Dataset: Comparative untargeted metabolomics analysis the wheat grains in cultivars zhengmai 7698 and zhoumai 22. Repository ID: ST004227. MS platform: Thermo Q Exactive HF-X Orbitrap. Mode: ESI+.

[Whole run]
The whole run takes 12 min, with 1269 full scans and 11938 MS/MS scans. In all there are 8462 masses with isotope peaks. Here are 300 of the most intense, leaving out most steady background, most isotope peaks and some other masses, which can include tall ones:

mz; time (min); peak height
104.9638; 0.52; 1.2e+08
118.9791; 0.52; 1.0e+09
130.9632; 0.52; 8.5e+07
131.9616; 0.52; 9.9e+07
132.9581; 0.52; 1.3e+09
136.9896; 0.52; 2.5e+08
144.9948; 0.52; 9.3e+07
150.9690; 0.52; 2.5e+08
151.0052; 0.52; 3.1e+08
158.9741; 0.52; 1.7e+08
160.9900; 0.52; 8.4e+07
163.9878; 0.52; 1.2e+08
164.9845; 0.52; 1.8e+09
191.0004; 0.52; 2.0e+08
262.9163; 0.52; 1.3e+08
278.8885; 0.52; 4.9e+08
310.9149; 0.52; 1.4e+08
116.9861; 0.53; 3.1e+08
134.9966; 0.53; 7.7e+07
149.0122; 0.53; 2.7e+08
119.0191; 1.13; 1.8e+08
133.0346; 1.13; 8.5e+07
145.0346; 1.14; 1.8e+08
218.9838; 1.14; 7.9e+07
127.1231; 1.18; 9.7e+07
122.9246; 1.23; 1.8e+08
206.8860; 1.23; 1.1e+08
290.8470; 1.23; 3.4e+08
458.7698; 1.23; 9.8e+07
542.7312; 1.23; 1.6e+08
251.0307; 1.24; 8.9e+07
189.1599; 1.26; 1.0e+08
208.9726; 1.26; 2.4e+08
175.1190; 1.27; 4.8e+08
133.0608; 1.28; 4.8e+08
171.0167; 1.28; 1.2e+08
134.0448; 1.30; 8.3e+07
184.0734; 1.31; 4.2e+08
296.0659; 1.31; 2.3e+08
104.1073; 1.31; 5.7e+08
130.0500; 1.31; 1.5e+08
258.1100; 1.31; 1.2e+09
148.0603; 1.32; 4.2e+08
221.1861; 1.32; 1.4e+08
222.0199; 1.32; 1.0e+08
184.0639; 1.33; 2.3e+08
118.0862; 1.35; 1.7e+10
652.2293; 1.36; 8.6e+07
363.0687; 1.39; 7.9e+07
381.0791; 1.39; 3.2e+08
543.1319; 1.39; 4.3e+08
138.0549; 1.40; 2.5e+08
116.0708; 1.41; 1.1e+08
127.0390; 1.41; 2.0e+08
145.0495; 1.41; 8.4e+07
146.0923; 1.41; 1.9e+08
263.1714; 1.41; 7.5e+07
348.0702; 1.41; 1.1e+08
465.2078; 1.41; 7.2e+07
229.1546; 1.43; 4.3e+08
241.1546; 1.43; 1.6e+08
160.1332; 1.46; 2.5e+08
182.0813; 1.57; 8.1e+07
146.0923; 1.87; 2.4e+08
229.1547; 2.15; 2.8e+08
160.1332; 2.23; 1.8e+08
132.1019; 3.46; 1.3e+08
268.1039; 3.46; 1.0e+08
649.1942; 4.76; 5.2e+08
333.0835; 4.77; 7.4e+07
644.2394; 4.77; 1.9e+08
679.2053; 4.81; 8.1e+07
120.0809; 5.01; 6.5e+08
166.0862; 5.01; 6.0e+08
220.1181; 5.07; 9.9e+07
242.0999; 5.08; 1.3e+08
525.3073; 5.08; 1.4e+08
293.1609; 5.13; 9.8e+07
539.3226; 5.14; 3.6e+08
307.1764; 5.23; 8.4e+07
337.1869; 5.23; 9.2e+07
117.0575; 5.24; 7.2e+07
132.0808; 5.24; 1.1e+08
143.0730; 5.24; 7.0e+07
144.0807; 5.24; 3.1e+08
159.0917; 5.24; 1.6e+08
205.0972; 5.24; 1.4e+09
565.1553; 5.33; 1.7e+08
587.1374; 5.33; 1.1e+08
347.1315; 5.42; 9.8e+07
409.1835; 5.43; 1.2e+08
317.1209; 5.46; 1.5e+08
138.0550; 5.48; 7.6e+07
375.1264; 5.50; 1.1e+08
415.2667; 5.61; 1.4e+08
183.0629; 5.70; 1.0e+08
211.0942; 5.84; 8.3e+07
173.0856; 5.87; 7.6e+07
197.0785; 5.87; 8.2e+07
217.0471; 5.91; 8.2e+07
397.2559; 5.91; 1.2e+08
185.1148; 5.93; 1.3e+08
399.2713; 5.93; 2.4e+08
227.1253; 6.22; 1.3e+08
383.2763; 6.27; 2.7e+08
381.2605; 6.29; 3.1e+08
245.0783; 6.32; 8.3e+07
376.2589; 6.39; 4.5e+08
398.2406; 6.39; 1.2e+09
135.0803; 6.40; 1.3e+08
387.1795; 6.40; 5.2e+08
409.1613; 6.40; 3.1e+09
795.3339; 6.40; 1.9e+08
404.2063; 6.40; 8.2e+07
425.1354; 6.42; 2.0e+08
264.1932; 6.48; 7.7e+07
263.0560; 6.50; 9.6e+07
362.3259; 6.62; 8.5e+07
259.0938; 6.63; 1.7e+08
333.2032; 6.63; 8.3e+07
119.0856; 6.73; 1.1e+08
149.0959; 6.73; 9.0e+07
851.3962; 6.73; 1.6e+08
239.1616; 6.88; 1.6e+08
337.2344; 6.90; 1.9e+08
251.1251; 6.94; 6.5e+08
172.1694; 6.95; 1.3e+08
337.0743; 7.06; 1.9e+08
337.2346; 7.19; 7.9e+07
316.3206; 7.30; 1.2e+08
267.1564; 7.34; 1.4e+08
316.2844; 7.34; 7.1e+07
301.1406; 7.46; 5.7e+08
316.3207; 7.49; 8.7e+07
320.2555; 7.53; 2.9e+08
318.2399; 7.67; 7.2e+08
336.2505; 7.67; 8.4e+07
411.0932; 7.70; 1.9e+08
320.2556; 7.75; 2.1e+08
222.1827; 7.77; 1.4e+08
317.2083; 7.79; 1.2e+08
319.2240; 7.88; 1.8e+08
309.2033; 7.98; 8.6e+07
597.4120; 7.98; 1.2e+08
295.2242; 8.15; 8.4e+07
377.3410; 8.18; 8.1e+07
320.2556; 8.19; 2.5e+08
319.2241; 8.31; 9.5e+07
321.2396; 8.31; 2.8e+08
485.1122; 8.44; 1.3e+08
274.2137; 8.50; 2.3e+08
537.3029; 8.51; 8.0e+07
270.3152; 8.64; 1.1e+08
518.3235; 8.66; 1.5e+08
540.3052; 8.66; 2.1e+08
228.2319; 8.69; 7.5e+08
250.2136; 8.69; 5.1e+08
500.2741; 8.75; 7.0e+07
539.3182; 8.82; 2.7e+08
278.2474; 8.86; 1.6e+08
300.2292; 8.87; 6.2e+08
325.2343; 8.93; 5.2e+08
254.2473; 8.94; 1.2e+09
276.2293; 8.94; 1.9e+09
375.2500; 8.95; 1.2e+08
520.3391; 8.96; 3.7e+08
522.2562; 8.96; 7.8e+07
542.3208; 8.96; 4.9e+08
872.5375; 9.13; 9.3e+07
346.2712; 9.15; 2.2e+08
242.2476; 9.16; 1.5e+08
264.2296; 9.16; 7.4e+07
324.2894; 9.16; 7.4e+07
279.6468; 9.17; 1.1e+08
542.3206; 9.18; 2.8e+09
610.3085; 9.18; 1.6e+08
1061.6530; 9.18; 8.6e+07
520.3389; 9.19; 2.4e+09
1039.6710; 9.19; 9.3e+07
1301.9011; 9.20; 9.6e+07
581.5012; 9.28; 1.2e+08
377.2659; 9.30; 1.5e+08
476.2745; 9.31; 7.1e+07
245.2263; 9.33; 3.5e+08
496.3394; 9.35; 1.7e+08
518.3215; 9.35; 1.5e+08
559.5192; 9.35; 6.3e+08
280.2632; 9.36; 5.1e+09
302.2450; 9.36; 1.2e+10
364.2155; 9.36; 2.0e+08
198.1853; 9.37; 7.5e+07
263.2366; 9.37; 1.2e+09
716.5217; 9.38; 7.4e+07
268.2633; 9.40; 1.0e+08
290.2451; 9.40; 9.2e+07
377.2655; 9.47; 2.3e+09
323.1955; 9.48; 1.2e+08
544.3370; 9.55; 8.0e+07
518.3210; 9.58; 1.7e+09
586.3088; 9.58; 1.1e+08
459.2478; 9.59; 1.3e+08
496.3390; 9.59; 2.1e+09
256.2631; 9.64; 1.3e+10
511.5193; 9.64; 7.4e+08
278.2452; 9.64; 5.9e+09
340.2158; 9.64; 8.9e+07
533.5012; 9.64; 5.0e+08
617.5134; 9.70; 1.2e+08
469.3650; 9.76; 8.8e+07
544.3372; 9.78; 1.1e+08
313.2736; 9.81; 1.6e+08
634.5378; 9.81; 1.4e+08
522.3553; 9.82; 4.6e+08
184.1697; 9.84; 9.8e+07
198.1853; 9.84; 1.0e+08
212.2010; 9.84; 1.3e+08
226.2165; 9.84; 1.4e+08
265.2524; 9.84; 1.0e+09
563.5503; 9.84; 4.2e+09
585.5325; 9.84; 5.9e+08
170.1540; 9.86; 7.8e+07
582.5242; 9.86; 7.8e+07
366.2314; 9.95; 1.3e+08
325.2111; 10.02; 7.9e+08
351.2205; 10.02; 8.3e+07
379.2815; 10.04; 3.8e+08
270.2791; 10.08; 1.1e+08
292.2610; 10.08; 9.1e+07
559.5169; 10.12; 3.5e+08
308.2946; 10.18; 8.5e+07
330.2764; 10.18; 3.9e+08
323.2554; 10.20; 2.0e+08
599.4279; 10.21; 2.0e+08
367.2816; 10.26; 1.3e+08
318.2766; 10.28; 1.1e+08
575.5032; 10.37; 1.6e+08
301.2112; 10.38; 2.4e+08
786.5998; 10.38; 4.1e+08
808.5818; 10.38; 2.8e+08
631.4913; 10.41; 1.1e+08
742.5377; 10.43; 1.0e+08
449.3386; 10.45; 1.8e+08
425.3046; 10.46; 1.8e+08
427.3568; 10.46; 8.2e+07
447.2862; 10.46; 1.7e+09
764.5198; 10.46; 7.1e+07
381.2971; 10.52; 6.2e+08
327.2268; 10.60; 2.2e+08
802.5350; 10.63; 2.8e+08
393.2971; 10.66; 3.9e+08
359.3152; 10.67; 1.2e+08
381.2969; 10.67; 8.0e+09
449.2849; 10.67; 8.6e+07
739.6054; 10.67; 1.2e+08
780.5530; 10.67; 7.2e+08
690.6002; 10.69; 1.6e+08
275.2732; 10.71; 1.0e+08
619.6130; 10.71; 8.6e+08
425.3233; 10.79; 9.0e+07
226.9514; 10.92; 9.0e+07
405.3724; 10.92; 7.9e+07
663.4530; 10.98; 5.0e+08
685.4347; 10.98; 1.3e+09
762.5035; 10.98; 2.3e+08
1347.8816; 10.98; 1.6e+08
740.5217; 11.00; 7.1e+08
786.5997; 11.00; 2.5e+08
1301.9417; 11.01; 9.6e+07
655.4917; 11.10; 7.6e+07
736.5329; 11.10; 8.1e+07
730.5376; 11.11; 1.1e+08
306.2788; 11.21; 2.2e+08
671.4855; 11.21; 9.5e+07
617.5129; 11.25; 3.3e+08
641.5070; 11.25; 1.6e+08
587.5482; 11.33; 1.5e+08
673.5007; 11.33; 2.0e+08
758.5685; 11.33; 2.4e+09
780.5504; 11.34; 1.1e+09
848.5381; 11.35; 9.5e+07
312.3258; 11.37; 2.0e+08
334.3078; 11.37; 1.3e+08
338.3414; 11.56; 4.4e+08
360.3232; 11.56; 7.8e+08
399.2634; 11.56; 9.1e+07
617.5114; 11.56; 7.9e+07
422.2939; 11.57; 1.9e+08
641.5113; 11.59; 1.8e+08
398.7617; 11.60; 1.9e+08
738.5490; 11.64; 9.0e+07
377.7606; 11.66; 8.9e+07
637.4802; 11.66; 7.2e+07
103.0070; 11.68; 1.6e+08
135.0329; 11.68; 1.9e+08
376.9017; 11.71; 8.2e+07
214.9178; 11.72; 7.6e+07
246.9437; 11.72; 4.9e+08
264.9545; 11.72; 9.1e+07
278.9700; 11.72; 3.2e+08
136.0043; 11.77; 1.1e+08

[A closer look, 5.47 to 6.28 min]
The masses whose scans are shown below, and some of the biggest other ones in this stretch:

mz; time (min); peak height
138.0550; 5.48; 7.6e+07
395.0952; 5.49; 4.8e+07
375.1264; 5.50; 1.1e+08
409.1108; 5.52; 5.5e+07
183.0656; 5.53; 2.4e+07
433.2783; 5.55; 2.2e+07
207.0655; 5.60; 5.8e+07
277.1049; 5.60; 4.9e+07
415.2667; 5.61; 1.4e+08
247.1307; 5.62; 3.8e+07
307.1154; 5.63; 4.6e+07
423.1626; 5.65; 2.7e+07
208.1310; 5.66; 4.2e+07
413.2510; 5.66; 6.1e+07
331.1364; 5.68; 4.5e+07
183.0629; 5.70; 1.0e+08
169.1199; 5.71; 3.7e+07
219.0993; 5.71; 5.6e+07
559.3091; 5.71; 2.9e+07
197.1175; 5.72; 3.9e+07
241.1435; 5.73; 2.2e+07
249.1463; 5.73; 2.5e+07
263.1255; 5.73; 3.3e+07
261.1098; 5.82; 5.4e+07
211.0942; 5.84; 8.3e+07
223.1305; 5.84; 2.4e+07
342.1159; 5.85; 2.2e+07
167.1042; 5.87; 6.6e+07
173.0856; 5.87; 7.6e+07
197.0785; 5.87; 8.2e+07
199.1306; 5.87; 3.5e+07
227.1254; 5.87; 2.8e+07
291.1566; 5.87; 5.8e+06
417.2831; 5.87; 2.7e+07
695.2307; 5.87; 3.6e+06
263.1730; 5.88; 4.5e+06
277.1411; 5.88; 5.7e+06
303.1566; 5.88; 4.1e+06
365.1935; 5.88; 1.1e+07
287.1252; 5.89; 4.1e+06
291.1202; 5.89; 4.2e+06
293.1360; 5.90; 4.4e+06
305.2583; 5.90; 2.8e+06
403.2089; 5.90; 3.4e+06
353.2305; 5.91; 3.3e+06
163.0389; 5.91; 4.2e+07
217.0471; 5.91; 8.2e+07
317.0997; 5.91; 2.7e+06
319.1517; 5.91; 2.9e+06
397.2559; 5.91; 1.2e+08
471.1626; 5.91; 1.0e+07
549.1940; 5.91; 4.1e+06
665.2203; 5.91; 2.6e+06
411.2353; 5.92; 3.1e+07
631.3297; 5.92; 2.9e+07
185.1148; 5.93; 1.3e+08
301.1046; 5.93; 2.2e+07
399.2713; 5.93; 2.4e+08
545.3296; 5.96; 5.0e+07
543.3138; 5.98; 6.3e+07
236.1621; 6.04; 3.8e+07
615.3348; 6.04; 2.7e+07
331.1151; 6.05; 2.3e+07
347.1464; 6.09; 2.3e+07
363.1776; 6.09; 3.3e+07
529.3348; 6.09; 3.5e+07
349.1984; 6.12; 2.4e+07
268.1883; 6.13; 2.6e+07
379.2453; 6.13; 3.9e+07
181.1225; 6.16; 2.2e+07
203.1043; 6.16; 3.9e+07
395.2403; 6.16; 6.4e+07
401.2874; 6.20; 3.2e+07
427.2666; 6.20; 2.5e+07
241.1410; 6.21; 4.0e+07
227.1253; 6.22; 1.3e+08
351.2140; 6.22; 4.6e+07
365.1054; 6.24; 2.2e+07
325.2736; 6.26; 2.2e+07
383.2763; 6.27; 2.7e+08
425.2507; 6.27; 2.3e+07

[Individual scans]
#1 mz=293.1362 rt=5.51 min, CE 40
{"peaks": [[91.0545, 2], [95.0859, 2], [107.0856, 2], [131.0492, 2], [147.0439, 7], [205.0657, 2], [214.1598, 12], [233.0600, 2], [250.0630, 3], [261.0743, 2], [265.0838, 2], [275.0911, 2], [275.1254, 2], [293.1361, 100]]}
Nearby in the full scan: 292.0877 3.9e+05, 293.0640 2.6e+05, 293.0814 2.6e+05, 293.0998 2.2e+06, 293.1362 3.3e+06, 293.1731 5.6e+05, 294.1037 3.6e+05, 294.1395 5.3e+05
Best ion formula, uncertain: C14H22NaO5+. This ion alone may not settle the call. The spectrum may be mixed.

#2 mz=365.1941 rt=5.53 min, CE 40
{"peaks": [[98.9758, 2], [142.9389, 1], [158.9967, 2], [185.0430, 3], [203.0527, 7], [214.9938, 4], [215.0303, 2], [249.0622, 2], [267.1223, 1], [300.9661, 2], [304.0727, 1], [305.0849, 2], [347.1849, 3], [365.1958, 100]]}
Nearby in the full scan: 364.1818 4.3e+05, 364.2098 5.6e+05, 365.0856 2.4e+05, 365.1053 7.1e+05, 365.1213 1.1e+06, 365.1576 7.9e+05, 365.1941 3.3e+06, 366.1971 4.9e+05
Mass differences fit H2O to 347.1849. No formula scored well. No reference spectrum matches.

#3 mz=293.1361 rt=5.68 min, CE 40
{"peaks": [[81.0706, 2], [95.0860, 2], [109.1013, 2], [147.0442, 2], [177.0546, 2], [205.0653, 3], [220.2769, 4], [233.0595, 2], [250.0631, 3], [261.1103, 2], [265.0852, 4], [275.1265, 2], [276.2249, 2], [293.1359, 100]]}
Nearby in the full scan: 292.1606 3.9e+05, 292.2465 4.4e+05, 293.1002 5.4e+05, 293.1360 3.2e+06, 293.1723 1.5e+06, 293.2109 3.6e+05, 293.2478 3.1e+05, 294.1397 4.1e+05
Mass differences fit H2O to 275.1265, CH4O to 261.1103. By mass alone: 109.1013 C8H13+, 95.0860 C7H11+, 81.0706 C6H9+. No formula scored well. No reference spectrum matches.

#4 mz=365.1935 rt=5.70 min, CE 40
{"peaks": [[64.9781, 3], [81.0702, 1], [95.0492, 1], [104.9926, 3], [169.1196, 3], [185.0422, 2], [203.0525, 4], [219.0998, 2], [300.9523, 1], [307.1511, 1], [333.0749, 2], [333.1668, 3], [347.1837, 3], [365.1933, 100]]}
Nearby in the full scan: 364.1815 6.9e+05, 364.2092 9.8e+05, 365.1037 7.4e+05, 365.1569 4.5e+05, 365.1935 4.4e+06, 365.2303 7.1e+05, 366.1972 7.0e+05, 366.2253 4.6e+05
Likely formula C18H30O6 ([M+Na]+, ion C18H30NaO6+). Confidence 0.85.
Peak assignments: 365.1933 = precursor; 347.1837 = C18H28NaO5+ loss of H2O; 333.1668 = C17H26NaO5+ loss of CH4O; 307.1511 = C15H24NaO5+ loss of C3H6O; 219.0998 = C11H16NaO3+ loss of C7H14O3; 203.0525 = C6H12NaO6+ loss of C12H18; 185.0422 = C6H10NaO5+ loss of C12H20O; 169.1196 = C8H18NaO2+ loss of C10H12O4; 95.0492 = C6H7O+; 81.0702 = C6H9+

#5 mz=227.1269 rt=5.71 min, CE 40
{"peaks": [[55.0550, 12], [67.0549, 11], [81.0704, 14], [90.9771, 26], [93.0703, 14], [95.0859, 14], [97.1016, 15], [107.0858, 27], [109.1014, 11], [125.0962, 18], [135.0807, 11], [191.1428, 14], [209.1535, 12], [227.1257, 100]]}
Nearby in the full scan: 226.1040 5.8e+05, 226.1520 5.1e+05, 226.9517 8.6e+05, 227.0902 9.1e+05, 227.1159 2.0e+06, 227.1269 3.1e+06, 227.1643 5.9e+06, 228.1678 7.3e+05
Mass differences fit C5H8O4 to 95.0859, C6H10O4 to 81.0704. By mass alone: 109.1014 C8H13+, 107.0858 C8H11+, 97.1016 C7H13+, 95.0859 C7H11+, 93.0703 C7H9+, 81.0704 C6H9+, 67.0549 C5H7+, 55.0550 C4H7+. No formula scored well. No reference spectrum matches. The spectrum may be mixed.

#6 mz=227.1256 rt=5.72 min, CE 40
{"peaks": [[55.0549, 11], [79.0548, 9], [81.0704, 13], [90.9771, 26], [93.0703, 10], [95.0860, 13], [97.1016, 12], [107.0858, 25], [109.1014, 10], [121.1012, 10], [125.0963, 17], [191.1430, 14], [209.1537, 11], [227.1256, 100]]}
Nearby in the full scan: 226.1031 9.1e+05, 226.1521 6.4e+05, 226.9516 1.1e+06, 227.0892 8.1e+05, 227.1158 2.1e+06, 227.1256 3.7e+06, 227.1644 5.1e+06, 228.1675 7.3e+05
Likely formula C10H20O4 ([M+Na]+, ion C10H20NaO4+). A better scan would help confirm this. Confidence 0.75. The spectrum may be mixed.
Peak assignments: 227.1256 = precursor; 125.0963 = C8H13O+; 121.1012 = C9H13+; 109.1014 = C8H13+; 107.0858 = C8H11+; 97.1016 = C7H13+ loss of C3H7NaO4; 95.0860 = C7H11+; 93.0703 = C7H9+; 81.0704 = C6H9+; 79.0548 = C6H7+; 55.0549 = C4H7+ loss of C6H13NaO4

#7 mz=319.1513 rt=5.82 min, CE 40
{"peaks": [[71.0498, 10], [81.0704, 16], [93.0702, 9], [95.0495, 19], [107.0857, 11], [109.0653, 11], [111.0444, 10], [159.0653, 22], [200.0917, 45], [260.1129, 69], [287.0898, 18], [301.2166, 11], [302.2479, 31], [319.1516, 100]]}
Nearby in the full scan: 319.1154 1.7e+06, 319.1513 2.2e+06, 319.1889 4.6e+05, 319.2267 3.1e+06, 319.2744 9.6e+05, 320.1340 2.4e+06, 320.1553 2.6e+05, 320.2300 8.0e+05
Best ion formula, uncertain: C16H24NaO5+. This ion alone may not settle the call. The spectrum may be mixed.

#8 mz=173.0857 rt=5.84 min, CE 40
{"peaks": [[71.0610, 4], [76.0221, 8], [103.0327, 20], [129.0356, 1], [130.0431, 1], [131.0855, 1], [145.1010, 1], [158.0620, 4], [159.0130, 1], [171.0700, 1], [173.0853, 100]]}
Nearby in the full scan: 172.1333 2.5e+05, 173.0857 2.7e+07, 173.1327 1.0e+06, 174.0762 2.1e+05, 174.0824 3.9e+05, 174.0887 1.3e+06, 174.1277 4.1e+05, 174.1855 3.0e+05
Likely 3-N,3-N,5-N,5-N-tetramethyl-1,2,4-thiadiazole-3,5-diamine, CN(C)c1nsc(N(C)C)n1 (C6H12N4S, [M+H]+). Confidence 0.75.
Ranked candidates for C6H12N4S [M+H]+: 0.75 3-N,3-N,5-N,5-N-tetramethyl-1,2,4-thiadiazole-3,5-diamine, CN(C)c1nsc(N(C)C)n1; 0.25 not listed
Peak assignments: 173.0853 = precursor; 130.0431 = C4H8N3S+ loss of C2H5N; 103.0327 = C3H7N2S+ loss of C3H6N2; 76.0221 = C2H6NS+ loss of C4H7N3; 71.0610 = C3H7N2+ loss of C3H6N2S

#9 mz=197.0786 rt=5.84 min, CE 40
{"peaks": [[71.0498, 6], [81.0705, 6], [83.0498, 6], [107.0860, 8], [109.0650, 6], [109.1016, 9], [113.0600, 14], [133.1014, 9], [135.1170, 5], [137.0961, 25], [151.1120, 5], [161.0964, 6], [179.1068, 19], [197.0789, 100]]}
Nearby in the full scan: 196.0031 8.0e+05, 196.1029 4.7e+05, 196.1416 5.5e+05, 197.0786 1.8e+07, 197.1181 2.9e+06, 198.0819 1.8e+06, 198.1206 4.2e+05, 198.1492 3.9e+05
Best ion formula, uncertain: C8H14NaO4+. Confidence 0.59.
Peak assignments: 197.0789 = precursor; 113.0600 = C6H9O2+ loss of C2H5NaO2; 109.0650 = C7H9O+; 83.0498 = C5H7O+ loss of C3H7NaO3; 81.0705 = C6H9+ loss of C2H5NaO4; 71.0498 = C4H7O+ loss of C4H7NaO3

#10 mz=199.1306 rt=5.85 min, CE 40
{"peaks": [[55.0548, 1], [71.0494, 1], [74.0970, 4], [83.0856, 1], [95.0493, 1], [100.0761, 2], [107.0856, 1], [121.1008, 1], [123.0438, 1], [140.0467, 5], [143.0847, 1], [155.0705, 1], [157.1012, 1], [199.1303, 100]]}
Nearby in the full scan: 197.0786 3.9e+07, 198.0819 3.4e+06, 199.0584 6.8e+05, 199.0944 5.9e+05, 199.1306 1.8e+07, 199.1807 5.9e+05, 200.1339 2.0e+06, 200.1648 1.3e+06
By mass alone: 121.1008 C9H13+, 74.0970 C4H12N+. No formula scored well. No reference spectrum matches.

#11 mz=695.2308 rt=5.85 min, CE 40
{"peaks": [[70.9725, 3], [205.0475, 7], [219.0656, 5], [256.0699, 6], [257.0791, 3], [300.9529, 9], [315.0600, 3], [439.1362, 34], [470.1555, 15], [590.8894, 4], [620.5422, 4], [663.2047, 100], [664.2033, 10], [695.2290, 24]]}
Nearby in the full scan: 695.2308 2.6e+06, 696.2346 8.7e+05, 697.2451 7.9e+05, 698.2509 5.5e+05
Likely formula C34H40O14 ([M+Na]+, ion C34H40NaO14+). Confidence 0.80. Likely class: Furanoid lignans.
Peak assignments: 695.2290 = precursor; 663.2047 = C33H36NaO13+ loss of CH4O; 470.1555 = C23H27NaO9+•; 439.1362 = C22H24NaO8+; 219.0656 = C12H11O4+; 205.0475 = C9H10NaO4+

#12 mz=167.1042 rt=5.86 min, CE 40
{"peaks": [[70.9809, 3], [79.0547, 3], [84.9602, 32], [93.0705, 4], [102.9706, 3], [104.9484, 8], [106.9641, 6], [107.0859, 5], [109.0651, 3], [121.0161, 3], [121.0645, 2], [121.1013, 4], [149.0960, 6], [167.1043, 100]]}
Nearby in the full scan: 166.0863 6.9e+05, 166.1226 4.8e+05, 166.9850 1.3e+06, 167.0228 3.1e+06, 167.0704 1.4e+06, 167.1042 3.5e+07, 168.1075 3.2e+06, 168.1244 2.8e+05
By mass alone: 109.0651 C7H9O+, 93.0705 C7H9+. No formula scored well. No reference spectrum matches.

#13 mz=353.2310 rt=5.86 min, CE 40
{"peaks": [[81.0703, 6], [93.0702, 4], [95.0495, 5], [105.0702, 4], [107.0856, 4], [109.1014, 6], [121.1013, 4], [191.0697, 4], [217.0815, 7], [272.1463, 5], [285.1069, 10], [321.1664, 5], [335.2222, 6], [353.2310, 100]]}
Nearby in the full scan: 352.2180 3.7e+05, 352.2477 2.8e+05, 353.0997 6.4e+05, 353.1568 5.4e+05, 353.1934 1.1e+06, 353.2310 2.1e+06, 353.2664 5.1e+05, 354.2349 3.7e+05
Best ion formula, uncertain: C20H33O5+. A better scan would help confirm this. Confidence 0.76. The spectrum may be mixed.
Peak assignments: 353.2310 = precursor; 335.2222 = C20H31O4+ loss of H2O; 121.1013 = C9H13+; 109.1014 = C8H13+; 107.0856 = C8H11+; 105.0702 = C8H9+; 95.0495 = C6H7O+; 93.0702 = C7H9+; 81.0703 = C6H9+

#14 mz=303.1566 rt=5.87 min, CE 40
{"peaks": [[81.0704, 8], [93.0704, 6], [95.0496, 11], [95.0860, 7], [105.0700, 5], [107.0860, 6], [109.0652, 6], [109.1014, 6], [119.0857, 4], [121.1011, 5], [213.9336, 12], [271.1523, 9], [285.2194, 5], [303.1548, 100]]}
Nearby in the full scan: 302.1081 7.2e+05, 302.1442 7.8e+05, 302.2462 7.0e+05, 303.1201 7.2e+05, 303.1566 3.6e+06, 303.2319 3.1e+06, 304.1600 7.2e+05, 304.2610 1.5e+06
By mass alone: 121.1011 C9H13+, 119.0857 C9H11+, 109.1014 C8H13+, 109.0652 C7H9O+, 107.0860 C8H11+, 105.0700 C8H9+, 95.0860 C7H11+, 95.0496 C6H7O+, 93.0704 C7H9+, 81.0704 C6H9+. No formula scored well. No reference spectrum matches. The spectrum may be mixed.

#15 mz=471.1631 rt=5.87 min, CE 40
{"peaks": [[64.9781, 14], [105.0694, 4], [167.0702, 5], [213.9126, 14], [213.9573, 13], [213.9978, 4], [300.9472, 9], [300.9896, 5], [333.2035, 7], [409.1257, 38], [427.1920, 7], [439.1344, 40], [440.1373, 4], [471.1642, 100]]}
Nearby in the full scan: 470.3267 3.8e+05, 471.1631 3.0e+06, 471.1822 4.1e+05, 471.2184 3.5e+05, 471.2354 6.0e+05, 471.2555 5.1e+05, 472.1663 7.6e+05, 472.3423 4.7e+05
Best ion formula, uncertain: C23H28NaO9+. A better scan would help confirm this.

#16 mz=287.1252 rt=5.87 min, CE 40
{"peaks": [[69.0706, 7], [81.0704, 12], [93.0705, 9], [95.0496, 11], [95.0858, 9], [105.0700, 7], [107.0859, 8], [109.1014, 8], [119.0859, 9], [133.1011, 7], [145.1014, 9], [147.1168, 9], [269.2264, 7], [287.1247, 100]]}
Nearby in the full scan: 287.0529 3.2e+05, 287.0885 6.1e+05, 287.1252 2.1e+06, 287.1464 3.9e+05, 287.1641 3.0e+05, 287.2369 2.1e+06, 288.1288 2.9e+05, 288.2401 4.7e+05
Likely formula C15H20O4 ([M+Na]+, ion C15H20NaO4+). Confidence 0.90. The spectrum may be mixed.
Peak assignments: 287.1247 = precursor; 147.1168 = C11H15+ loss of C4H5NaO4; 145.1014 = C11H13+ loss of C4H7NaO4; 133.1011 = C10H13+ loss of C5H7NaO4; 119.0859 = C9H11+ loss of C6H9NaO4; 109.1014 = C8H13+ loss of C7H7NaO4; 107.0859 = C8H11+ loss of C7H9NaO4; 105.0700 = C8H9+ loss of C7H11NaO4; 95.0858 = C7H11+ loss of C8H9NaO4; 95.0496 = C6H7O+ loss of C9H13NaO3; 93.0705 = C7H9+ loss of C8H11NaO4; 81.0704 = C6H9+; 69.0706 = C5H9+

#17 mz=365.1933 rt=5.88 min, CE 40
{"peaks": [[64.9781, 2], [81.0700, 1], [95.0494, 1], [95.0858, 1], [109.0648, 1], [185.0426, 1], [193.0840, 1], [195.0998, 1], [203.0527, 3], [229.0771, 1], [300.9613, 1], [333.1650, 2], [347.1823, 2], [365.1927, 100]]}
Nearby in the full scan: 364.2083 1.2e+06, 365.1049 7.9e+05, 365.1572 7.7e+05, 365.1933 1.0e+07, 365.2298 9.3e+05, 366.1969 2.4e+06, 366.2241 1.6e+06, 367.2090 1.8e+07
Likely formula C18H30O6 ([M+Na]+, ion C18H30NaO6+). Confidence 0.89.
Peak assignments: 365.1927 = precursor; 347.1823 = C18H28NaO5+ loss of H2O; 203.0527 = C6H12NaO6+ loss of C12H18; 195.0998 = C9H16NaO3+ loss of C9H14O3; 193.0840 = C9H14NaO3+ loss of C9H16O3; 185.0426 = C6H10NaO5+ loss of C12H20O; 109.0648 = C7H9O+; 95.0858 = C7H11+; 95.0494 = C6H7O+; 81.0700 = C6H9+

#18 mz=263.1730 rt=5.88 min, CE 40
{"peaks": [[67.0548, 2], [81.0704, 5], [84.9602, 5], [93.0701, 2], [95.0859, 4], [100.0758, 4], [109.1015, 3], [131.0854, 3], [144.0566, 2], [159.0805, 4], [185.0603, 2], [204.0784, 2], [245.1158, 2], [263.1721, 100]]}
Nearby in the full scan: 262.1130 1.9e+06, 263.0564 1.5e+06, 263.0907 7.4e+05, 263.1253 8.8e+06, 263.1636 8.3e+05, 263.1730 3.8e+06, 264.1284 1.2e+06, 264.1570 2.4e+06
By mass alone: 109.1015 C8H13+, 95.0859 C7H11+, 93.0701 C7H9+, 81.0704 C6H9+, 67.0548 C5H7+. No formula scored well. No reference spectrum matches. The spectrum may be mixed.

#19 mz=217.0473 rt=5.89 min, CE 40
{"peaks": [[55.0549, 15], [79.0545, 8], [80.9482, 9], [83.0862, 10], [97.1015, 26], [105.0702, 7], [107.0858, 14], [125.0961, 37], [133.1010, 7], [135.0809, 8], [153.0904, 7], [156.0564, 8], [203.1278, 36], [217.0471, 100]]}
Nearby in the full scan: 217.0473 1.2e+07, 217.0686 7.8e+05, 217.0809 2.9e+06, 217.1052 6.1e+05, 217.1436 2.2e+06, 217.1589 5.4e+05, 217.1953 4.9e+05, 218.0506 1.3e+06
Likely formula C10H10O4 ([M+Na]+, ion C10H10NaO4+).

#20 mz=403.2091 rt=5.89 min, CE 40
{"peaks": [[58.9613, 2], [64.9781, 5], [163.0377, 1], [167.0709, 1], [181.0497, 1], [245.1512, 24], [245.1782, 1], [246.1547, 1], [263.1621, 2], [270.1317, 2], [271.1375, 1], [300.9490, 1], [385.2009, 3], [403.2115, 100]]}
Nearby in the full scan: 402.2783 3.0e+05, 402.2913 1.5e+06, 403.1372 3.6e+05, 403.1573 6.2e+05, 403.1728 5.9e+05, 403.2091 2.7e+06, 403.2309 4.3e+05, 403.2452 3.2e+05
Best ion formula, uncertain: C21H32NaO6+. A better scan would help confirm this. Confidence 0.69.
Peak assignments: 403.2115 = precursor; 385.2009 = C21H30NaO5+ loss of H2O; 263.1621 = C14H24NaO3+ loss of C7H8O3; 245.1512 = C14H22NaO2+ loss of C7H10O4; 181.0497 = C9H9O4+; 167.0709 = C9H11O3+; 163.0377 = C7H8NaO3+

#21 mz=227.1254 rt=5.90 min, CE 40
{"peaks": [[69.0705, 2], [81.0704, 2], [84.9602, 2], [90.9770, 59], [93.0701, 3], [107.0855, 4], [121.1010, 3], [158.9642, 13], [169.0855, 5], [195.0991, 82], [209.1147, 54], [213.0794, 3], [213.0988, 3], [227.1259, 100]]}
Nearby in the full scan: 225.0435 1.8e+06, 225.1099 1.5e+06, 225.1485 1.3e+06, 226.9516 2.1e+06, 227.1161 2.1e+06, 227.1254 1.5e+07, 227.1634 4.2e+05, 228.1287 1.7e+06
Best ion formula, uncertain: C10H20NaO4+. Confidence 0.68.
Peak assignments: 227.1259 = precursor; 209.1147 = C10H18NaO3+ loss of H2O; 195.0991 = C9H16NaO3+ loss of CH4O; 107.0855 = C8H11+

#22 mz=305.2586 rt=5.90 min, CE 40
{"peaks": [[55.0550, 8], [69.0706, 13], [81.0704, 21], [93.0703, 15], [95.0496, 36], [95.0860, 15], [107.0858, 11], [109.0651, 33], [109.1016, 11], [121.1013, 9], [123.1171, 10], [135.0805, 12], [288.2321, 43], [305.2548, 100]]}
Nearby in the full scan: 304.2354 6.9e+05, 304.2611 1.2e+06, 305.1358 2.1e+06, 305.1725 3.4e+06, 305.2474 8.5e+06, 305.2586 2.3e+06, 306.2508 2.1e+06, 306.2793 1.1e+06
Mass differences fit NH3 to 288.2321. Formula candidates: C19H33N2O+ 0.96. The first would be C19H32N2O as [M+H]+. Under C19H33N2O+: peaks explained: 288.2321 C19H30NO+, 135.0805 C9H11O+, 123.1171 C9H15+, 121.1013 C9H13+, 109.1016 C8H13+, 109.0651 C7H9O+, 107.0858 C8H11+, 95.0860 C7H11+, 95.0496 C6H7O+, 93.0703 C7H9+, 81.0704 C6H9+, 69.0706 C5H9+, 55.0550 C4H7+. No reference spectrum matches. The spectrum may be mixed.

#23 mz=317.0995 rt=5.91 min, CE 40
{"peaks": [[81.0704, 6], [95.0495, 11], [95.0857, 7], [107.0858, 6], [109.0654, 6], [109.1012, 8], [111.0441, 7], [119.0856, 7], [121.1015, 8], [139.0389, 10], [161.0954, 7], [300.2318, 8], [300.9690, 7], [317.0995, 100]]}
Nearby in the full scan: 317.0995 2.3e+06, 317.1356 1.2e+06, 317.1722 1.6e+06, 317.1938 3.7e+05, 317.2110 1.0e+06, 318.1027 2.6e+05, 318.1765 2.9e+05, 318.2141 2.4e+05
Likely formula C15H18O6 ([M+Na]+, ion C15H18NaO6+). Confidence 0.81. The spectrum may be mixed.
Ranked candidates for C15H18O6 [M+Na]+: 0.14 Tutin, C=C(C)C1C2OC(=O)C1C1(O)C3OC3C3(CO3)C1(C)C2O; 0.05 Corianin, C=C(C)C1C2OC(=O)C1C1(O)C3OC3C3(O)COC2C31C; 0.81 not listed
Peak assignments: 317.0995 = precursor; 139.0389 = C7H7O3+ loss of C8H11NaO3; 121.1015 = C9H13+ loss of C6H5NaO6; 119.0856 = C9H11+ loss of C6H7NaO6; 111.0441 = C6H7O2+; 109.1012 = C8H13+; 109.0654 = C7H9O+; 107.0858 = C8H11+; 95.0857 = C7H11+; 95.0495 = C6H7O+; 81.0704 = C6H9+

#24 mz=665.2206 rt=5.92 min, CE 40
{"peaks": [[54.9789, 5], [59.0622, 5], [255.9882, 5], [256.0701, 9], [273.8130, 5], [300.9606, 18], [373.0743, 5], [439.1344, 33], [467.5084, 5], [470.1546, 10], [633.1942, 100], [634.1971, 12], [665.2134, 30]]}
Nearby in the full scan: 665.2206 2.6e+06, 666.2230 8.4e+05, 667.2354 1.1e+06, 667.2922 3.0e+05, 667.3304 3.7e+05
Likely formula C33H38O13 ([M+Na]+, ion C33H38NaO13+). Confidence 0.94.
Peak assignments: 633.1942 = C32H34NaO12+ loss of CH4O; 373.0743 = C13H18NaO11+; 54.9789 = NaO2+

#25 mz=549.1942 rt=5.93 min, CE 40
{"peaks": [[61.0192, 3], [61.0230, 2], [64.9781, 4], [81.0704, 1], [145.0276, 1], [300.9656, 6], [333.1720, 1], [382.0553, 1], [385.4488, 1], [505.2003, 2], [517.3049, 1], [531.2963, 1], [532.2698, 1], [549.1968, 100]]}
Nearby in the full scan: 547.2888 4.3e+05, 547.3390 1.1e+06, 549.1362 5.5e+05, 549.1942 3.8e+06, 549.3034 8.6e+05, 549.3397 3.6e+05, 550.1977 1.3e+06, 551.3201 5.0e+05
Best ion formula, uncertain: C25H34NaO12+. A better scan would help confirm this.

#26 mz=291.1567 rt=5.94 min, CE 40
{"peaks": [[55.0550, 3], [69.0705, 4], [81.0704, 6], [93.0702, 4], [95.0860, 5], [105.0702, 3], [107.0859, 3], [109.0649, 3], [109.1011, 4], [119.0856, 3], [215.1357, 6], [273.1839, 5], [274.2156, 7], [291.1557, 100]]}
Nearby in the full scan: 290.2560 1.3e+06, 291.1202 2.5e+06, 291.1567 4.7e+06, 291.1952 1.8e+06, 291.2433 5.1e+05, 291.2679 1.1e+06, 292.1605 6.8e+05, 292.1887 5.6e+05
Best ion formula, uncertain: C15H24NaO4+. Confidence 0.59. The spectrum may be mixed.
Peak assignments: 291.1557 = precursor; 119.0856 = C9H11+ loss of C6H13NaO4; 109.1011 = C8H13+ loss of C7H11NaO4; 109.0649 = C7H9O+ loss of C8H15NaO3; 107.0859 = C8H11+ loss of C7H13NaO4; 105.0702 = C8H9+ loss of C7H15NaO4; 95.0860 = C7H11+ loss of C8H13NaO4; 93.0702 = C7H9+ loss of C8H15NaO4; 81.0704 = C6H9+; 69.0705 = C5H9+; 55.0550 = C4H7+

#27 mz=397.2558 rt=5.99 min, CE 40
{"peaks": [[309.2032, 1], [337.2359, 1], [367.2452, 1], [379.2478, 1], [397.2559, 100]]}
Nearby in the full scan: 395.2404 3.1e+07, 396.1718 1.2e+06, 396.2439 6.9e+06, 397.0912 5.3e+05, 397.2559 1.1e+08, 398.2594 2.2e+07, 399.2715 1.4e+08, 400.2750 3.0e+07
Likely formula C20H38O6 ([M+Na]+, ion C20H38NaO6+). Confidence 0.86.
Peak assignments: 397.2559 = precursor; 379.2478 = C20H36NaO5+ loss of H2O; 367.2452 = C19H36NaO5+ loss of CH2O; 337.2359 = C18H34NaO4+ loss of C2H4O2; 309.2032 = C16H30NaO4+ loss of C4H8O2

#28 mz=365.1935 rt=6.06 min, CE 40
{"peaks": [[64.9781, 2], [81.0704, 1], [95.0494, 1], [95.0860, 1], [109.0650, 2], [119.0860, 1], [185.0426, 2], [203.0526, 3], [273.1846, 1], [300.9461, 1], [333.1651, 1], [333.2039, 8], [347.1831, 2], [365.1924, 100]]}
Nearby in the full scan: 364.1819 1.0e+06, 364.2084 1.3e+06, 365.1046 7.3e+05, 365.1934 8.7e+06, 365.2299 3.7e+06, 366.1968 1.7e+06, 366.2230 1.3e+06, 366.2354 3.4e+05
Likely formula C18H30O6 ([M+Na]+, ion C18H30NaO6+). Confidence 0.79.
Peak assignments: 365.1924 = precursor; 347.1831 = C18H28NaO5+ loss of H2O; 203.0526 = C6H12NaO6+ loss of C12H18; 185.0426 = C6H10NaO5+ loss of C12H20O; 119.0860 = C9H11+; 109.0650 = C7H9O+; 95.0860 = C7H11+; 95.0494 = C6H7O+; 81.0704 = C6H9+

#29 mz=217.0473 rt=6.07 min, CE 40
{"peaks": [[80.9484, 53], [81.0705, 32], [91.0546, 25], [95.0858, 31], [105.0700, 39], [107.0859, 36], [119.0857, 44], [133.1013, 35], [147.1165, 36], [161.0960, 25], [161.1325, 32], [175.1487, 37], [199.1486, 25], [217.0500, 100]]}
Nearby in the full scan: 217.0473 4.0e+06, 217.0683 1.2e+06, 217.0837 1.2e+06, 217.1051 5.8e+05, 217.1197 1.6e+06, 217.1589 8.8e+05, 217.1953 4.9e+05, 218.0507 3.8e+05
Best ion formula, uncertain: C10H10NaO4+. A better scan would help confirm this. The spectrum may be mixed.

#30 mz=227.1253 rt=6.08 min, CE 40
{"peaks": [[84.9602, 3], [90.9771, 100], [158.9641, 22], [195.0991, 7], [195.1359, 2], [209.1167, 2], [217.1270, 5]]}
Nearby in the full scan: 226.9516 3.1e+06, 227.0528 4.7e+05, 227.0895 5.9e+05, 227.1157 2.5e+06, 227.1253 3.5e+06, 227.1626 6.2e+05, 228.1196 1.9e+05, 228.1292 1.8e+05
Best ion formula, uncertain: C10H20NaO4+. A better scan would help confirm this. Much of the strong signal is not assigned to this ion. The spectrum may be mixed.

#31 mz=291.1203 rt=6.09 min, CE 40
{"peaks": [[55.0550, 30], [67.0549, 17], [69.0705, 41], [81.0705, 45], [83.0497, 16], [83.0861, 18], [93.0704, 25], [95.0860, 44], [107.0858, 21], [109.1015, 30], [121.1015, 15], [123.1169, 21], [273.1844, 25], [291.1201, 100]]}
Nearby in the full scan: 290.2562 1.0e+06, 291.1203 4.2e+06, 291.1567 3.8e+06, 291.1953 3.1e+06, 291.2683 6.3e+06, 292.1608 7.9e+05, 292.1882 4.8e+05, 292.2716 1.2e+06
Likely formula C14H20O5 ([M+Na]+, ion C14H20NaO5+). Confidence 0.76. The spectrum may be mixed.
Peak assignments: 291.1201 = precursor; 123.1169 = C9H15+ loss of C5H5NaO5; 121.1015 = C9H13+ loss of C5H7NaO5; 109.1015 = C8H13+ loss of C6H7NaO5; 107.0858 = C8H11+ loss of C6H9NaO5; 95.0860 = C7H11+ loss of C7H9NaO5; 93.0704 = C7H9+ loss of C7H11NaO5; 83.0861 = C6H11+; 83.0497 = C5H7O+; 81.0705 = C6H9+; 69.0705 = C5H9+; 67.0549 = C5H7+; 55.0550 = C4H7+

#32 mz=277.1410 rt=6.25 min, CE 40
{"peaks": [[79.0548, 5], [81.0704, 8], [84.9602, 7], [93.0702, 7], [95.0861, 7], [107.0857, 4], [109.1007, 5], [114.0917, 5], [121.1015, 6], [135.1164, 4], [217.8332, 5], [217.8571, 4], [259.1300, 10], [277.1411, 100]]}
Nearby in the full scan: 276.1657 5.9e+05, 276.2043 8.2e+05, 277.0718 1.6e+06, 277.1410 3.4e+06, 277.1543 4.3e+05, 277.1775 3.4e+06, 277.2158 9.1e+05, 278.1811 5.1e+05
Likely formula C14H22O4 ([M+Na]+, ion C14H22NaO4+). Confidence 0.89. The spectrum may be mixed.
Peak assignments: 277.1411 = precursor; 259.1300 = C14H20NaO3+ loss of H2O; 135.1164 = C10H15+ loss of C4H7NaO4; 121.1015 = C9H13+ loss of C5H9NaO4; 109.1007 = C8H13+ loss of C6H9NaO4; 107.0857 = C8H11+ loss of C6H11NaO4; 95.0861 = C7H11+ loss of C7H11NaO4; 93.0702 = C7H9+ loss of C7H13NaO4; 81.0704 = C6H9+ loss of C8H13NaO4; 79.0548 = C6H7+ loss of C8H15NaO4

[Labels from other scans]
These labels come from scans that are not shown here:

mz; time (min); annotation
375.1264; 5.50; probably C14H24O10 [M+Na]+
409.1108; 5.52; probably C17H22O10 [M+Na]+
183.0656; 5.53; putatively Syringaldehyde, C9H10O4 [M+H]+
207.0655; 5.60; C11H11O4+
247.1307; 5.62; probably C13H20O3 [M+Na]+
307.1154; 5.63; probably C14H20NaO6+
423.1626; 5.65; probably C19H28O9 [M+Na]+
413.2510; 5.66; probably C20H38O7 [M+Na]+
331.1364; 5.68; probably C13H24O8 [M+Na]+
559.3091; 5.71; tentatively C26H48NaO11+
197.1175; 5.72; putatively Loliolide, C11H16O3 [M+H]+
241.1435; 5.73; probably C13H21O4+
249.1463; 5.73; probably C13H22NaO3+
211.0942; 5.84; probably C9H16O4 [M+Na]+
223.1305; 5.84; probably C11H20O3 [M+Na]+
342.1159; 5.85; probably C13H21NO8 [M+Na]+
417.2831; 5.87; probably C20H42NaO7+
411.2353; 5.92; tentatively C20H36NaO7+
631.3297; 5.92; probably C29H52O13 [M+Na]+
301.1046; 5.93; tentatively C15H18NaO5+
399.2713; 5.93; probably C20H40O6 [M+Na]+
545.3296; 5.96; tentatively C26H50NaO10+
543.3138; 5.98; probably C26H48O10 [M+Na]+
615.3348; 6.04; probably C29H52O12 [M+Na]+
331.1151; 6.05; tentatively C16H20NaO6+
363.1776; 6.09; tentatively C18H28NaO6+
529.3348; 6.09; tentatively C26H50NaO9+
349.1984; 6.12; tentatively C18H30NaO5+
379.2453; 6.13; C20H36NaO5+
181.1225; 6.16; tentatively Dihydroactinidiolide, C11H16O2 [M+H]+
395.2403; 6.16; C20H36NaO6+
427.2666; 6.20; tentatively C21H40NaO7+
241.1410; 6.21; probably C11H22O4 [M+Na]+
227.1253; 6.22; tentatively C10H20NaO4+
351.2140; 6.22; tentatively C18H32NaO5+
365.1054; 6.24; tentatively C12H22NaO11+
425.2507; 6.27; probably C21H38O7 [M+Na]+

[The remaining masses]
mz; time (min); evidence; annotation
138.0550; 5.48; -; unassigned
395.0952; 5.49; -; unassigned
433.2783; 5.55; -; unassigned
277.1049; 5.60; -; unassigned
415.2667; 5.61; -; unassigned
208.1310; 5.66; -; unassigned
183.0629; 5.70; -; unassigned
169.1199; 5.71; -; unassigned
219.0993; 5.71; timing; probably [M+Na]+ of the molecule that gives 197.1175 (putatively Loliolide)
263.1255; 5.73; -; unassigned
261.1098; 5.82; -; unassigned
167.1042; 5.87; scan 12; unassigned
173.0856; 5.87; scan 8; likely 3-N,3-N,5-N,5-N-tetramethyl-1,2,4-thiadiazole-3,5-diamine, C6H12N4S [M+H]+
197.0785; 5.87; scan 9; tentatively C8H14NaO4+
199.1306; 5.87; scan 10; unassigned
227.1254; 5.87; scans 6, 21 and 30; probably C10H20O4 [M+Na]+ (the spectrum may be mixed)
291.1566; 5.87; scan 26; tentatively C15H24NaO4+ (the spectrum may be mixed)
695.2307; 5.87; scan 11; probably C34H40O14 [M+Na]+
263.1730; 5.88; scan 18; unassigned
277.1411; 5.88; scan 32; probably C14H22O4 [M+Na]+ (the spectrum may be mixed)
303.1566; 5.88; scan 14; unassigned
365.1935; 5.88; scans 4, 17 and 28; probably C18H30O6 [M+Na]+
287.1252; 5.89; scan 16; probably C15H20O4 [M+Na]+ (the spectrum may be mixed)
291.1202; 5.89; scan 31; probably C14H20O5 [M+Na]+ (the spectrum may be mixed)
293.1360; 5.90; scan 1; tentatively C14H22NaO5+ (the spectrum may be mixed)
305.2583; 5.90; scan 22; unassigned
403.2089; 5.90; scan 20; tentatively C21H32NaO6+
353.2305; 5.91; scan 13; tentatively C20H33O5+ (the spectrum may be mixed)
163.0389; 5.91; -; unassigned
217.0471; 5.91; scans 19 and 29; probably C10H10O4 [M+Na]+
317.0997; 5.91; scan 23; probably C15H18O6 [M+Na]+ (the spectrum may be mixed)
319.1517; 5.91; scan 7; tentatively C16H24NaO5+ (the spectrum may be mixed)
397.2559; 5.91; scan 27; probably C20H38O6 [M+Na]+
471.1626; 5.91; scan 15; tentatively C23H28NaO9+
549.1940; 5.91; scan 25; tentatively C25H34NaO12+
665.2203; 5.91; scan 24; probably C33H38O13 [M+Na]+
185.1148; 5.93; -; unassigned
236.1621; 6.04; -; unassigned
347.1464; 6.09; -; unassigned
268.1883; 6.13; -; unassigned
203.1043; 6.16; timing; probably [M+Na]+ of the molecule that gives 181.1225 (tentatively Dihydroactinidiolide)
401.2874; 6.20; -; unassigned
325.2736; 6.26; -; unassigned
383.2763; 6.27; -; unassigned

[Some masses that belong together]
- At 5.72 min, 2 masses probably come from one molecule, putatively Loliolide (C11H16O3): 197.1175 [M+H]+ and 219.0993 [M+Na]+.
- At 6.16 min, 2 masses probably come from one molecule, tentatively Dihydroactinidiolide (C11H16O2): 181.1225 [M+H]+ and 203.1043 [M+Na]+.